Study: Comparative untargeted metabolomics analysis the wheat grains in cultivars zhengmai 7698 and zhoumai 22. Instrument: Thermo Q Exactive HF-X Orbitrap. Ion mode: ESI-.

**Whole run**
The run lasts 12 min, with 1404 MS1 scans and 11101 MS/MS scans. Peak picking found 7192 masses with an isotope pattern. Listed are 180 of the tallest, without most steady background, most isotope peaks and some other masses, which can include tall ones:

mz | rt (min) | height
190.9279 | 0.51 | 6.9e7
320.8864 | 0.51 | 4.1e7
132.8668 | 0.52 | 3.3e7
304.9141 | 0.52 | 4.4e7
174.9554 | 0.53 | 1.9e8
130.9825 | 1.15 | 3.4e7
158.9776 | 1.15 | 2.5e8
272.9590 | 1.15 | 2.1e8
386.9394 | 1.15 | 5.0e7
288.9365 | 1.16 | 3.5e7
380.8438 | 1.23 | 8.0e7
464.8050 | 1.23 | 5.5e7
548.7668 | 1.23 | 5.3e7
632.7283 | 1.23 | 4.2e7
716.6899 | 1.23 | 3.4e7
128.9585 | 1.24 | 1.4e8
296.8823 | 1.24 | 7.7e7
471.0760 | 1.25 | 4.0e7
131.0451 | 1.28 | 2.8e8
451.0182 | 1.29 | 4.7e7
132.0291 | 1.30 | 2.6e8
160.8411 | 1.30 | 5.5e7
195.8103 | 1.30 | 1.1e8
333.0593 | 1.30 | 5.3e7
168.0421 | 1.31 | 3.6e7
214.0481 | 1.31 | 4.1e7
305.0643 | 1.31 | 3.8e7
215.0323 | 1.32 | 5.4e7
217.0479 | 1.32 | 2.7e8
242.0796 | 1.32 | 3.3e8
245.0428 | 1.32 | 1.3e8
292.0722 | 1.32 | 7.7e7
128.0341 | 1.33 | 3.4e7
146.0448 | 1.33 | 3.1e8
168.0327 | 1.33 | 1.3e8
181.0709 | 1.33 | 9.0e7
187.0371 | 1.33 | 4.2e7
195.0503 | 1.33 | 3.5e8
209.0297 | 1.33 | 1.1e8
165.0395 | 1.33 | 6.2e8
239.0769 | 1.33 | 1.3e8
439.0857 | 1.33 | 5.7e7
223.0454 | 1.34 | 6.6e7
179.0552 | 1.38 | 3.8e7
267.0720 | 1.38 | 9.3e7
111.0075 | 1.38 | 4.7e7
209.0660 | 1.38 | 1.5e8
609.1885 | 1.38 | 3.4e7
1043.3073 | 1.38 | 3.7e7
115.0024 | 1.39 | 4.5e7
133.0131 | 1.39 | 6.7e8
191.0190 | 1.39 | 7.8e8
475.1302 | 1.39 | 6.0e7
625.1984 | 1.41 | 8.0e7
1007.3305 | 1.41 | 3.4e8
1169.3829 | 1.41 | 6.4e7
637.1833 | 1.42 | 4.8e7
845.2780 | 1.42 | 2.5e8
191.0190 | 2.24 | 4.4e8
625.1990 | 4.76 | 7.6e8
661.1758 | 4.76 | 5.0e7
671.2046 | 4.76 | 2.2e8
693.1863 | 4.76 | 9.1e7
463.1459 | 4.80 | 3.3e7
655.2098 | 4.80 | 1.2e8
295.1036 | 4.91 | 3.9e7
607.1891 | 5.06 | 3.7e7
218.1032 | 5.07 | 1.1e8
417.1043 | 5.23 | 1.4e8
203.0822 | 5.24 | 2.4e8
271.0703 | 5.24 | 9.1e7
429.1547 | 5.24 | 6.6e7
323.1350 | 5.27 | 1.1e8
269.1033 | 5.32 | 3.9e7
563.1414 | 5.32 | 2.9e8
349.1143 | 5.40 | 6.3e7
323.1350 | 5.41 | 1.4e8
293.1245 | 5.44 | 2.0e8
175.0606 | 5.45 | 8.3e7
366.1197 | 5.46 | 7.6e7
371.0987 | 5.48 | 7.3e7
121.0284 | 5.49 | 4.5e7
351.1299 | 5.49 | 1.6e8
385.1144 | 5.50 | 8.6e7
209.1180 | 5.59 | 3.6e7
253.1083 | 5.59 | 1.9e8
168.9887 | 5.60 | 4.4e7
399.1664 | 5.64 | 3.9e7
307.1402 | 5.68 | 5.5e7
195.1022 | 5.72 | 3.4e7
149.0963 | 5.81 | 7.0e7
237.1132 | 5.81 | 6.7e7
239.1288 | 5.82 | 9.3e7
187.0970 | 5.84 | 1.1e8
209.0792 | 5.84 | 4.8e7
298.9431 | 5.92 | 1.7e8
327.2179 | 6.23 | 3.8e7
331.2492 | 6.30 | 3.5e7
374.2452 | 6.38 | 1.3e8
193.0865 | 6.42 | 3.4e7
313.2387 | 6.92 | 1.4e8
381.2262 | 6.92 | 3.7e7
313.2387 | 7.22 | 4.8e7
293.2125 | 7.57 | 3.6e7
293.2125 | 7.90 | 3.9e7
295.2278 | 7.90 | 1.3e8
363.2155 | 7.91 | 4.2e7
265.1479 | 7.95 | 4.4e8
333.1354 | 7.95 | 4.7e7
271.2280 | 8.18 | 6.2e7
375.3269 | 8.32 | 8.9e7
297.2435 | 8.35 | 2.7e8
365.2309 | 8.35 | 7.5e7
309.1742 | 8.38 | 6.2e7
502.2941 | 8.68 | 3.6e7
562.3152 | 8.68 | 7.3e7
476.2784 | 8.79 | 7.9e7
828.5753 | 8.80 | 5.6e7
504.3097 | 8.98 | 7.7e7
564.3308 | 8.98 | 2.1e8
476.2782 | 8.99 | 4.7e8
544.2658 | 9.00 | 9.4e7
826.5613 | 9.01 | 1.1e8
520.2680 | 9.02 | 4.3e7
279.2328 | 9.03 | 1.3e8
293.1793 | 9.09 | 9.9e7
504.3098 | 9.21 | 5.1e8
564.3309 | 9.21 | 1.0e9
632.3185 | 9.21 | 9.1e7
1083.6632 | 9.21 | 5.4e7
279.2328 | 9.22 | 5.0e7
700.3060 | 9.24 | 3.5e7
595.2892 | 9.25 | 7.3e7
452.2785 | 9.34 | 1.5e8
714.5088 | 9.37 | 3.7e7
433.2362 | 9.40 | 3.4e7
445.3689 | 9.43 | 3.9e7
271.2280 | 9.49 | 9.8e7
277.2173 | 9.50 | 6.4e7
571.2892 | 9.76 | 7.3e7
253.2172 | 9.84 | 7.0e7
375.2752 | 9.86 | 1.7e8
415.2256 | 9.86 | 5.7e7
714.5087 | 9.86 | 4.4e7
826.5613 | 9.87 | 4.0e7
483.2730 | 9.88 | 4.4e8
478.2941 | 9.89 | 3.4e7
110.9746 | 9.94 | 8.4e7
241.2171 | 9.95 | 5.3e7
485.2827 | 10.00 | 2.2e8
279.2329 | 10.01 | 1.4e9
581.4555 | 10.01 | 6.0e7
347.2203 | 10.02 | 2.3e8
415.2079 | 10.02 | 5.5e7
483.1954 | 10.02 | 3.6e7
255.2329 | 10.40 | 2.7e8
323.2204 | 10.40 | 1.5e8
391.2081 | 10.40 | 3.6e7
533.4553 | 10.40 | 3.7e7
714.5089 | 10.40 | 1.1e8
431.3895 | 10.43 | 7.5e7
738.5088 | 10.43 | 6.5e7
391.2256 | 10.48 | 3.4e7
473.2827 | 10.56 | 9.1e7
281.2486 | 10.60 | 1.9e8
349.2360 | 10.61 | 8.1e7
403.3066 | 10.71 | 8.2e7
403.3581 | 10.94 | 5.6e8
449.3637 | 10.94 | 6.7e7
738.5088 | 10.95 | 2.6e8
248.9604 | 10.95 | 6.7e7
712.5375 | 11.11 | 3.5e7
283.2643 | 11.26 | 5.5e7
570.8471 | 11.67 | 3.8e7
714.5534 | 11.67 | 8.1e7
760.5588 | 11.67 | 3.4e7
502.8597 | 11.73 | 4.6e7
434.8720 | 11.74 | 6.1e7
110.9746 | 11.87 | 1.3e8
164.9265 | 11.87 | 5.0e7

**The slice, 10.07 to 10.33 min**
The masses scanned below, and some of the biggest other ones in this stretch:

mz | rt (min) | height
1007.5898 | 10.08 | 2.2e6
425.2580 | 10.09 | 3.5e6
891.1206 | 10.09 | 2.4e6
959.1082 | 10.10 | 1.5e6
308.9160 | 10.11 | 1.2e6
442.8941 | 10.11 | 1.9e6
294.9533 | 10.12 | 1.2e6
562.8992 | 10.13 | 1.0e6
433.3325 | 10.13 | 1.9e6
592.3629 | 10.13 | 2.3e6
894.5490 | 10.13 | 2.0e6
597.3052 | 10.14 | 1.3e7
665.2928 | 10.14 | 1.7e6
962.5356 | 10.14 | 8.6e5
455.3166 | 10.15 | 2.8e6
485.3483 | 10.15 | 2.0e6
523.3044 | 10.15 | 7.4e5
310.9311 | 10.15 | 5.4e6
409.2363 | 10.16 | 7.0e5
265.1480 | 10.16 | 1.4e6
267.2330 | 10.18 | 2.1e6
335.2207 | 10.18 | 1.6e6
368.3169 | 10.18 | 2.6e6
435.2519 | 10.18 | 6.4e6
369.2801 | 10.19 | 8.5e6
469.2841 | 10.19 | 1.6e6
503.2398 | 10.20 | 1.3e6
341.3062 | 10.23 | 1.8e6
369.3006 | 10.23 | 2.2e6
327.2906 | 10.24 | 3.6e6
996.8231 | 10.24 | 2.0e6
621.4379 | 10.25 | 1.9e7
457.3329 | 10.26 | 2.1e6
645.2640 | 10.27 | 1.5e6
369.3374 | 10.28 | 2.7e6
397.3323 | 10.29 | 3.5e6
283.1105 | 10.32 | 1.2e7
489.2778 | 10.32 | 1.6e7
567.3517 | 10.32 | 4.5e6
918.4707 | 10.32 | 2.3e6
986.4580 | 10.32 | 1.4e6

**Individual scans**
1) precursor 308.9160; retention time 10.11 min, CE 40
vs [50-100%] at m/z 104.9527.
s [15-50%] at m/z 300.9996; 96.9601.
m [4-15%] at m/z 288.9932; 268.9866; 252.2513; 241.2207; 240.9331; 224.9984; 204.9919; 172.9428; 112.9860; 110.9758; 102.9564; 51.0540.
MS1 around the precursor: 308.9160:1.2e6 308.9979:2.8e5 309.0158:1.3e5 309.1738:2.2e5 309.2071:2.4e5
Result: Reads as inorganic or metal-containing ion. Estimated probability 0.80.

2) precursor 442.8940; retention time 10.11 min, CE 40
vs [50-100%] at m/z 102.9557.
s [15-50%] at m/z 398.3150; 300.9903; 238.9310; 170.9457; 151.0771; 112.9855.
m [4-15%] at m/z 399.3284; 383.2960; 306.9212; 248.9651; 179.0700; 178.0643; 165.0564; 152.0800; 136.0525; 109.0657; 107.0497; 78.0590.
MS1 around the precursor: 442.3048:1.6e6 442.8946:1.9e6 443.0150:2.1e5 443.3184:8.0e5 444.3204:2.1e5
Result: No formula scored well. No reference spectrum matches. The spectrum may be mixed.

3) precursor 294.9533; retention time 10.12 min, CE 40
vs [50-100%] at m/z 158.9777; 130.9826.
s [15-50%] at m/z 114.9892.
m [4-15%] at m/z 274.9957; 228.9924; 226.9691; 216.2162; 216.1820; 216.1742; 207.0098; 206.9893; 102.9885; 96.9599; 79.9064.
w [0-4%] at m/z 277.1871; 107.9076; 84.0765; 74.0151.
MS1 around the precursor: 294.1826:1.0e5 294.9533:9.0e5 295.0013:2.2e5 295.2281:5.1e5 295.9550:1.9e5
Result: Reads as inorganic or metal-containing ion. Estimated probability 0.80.

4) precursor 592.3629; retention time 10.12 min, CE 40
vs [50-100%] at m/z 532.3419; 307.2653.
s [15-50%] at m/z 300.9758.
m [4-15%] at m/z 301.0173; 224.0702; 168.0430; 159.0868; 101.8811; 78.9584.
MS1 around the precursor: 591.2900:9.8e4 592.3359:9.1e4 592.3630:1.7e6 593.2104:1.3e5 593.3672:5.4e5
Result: Composition C29H55NO9P-; not identified further. This scan alone may not settle the call.

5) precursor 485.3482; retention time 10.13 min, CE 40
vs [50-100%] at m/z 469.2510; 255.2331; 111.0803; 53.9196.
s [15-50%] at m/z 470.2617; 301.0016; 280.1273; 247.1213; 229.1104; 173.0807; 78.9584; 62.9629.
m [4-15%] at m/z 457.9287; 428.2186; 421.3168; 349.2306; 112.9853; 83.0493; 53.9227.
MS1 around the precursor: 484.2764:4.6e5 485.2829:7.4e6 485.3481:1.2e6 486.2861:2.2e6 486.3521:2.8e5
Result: Composition C27H49O7-; not identified further. This scan alone may not settle the call. The spectrum may be mixed.

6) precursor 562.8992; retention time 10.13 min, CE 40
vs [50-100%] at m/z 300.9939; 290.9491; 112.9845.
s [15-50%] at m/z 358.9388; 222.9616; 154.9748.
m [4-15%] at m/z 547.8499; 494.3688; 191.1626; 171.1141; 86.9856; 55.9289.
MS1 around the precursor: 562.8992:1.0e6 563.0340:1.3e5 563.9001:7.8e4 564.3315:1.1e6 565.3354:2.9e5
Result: Reads as inorganic or metal-containing ion. Estimated probability 0.80.

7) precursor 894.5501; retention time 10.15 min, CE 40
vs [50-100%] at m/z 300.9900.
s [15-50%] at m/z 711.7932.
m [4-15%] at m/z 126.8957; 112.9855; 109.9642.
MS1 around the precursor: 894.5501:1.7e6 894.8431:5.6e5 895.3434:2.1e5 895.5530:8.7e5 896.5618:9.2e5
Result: Likely the lipid PS 40:6 (C46H78NO10P, [M+CH3COO]-). Estimated probability 0.72.

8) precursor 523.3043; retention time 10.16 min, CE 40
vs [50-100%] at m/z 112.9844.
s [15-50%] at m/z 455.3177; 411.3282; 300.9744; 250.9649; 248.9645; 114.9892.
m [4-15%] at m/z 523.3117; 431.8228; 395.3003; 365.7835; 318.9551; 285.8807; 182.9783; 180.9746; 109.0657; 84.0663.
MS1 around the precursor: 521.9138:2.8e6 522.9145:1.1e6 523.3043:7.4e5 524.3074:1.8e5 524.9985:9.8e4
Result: Ion formula probably C30H44NaO6-. Another ion of the same compound would help confirm this. The spectrum may be mixed.

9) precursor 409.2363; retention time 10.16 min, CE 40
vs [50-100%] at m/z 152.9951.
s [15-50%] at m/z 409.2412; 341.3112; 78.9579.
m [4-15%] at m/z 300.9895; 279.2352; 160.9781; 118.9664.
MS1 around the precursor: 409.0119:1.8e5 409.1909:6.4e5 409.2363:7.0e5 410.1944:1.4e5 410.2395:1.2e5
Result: A weak lead: LPA 16:0, C19H39O7P, [M-H]-. Estimated probability 0.57. The spectrum may be mixed.
Peak assignments:
78.9579 O3P-
152.9951 C3H6O5P-

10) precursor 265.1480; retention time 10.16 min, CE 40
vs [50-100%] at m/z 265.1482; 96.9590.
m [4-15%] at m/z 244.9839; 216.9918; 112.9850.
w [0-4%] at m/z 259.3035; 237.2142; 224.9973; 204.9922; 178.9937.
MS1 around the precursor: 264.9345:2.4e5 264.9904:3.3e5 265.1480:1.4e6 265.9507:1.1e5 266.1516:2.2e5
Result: Formula candidates: C12H25O4S- 0.18. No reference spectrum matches.

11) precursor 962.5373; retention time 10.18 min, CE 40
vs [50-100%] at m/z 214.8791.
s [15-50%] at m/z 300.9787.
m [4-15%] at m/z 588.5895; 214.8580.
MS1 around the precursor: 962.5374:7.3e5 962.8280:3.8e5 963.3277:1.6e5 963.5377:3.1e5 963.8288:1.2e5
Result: Ion formula probably C49H82NNaO14P-. Another ion of the same compound would help confirm this. Some main peaks are unassigned, so the spectrum may be mixed.

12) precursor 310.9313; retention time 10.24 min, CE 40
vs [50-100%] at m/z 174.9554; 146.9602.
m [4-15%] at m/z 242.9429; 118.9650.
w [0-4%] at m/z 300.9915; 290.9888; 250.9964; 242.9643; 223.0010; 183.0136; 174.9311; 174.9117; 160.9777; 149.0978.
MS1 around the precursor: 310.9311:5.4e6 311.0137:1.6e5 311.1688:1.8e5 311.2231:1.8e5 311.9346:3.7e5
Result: Reads as inorganic or metal-containing ion. Estimated probability 0.80.

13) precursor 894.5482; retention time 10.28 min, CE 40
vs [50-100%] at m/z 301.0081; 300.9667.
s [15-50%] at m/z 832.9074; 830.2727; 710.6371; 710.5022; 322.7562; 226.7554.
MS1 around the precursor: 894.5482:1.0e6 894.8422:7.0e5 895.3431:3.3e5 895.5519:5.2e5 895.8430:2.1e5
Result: Ion formula probably C46H82NNaO12P-. Another ion of the same compound would help confirm this.

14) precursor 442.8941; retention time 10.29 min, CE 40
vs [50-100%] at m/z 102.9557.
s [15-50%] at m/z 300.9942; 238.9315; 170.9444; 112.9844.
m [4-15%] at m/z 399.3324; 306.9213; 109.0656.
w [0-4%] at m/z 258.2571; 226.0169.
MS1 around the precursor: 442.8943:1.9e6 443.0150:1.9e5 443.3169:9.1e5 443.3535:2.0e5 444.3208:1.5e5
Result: Reads as inorganic or metal-containing ion. Estimated probability 0.80.

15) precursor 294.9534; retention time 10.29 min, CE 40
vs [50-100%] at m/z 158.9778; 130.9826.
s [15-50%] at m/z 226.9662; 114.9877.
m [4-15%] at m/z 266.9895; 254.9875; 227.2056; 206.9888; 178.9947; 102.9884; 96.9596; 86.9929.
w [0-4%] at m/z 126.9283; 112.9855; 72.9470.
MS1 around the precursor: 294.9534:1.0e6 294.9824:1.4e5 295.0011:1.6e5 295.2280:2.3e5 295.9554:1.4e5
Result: Reads as inorganic or metal-containing ion. Estimated probability 0.80.

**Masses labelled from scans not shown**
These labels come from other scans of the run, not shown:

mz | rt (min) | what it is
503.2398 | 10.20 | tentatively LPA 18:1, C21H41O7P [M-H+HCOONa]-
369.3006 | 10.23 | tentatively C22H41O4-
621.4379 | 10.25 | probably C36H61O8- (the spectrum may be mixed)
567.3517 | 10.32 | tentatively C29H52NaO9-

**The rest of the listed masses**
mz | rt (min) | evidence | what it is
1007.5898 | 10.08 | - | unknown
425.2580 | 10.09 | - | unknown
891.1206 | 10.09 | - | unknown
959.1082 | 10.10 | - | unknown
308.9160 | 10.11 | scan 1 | probably an inorganic or metal-containing ion
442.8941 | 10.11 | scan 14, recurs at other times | probably an inorganic or metal-containing ion (perhaps background, or a peak's tail)
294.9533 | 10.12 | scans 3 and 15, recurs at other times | probably an inorganic or metal-containing ion (perhaps background, or a peak's tail)
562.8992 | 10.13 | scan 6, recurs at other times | probably an inorganic or metal-containing ion (perhaps background, or a peak's tail)
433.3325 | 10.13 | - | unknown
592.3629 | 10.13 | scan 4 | probably C29H55NO9P-
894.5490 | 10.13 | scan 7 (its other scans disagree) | likely PS 40:6, C46H78NO10P [M+CH3COO]-
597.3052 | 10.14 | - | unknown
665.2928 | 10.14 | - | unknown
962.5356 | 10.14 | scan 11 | tentatively C49H82NNaO14P- (the spectrum may be mixed)
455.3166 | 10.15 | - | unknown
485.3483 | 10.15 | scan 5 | probably C27H49O7- (the spectrum may be mixed)
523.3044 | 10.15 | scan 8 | tentatively C30H44NaO6- (the spectrum may be mixed)
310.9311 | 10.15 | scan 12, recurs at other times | probably an inorganic or metal-containing ion (perhaps background, or a peak's tail)
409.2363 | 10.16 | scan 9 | tentatively LPA 16:0, C19H39O7P [M-H]- (the spectrum may be mixed)
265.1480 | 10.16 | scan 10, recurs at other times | unknown (perhaps background, or a peak's tail)
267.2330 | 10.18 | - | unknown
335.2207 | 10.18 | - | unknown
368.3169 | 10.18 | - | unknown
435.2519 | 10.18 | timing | probably [M-H]- of the molecule that gives 503.2398 (tentatively LPA 18:1)
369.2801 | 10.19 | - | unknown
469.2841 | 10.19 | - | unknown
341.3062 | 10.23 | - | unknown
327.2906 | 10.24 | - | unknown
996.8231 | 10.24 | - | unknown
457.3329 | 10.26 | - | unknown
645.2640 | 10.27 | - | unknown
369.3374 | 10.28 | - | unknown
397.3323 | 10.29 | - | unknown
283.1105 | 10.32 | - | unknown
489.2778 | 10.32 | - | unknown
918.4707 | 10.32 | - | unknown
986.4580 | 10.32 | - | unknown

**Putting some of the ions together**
- At 10.20 min, 2 masses probably come from one molecule, tentatively LPA 18:1 (C21H41O7P): 503.2398 [M-H+HCOONa]- and 435.2519 [M-H]-.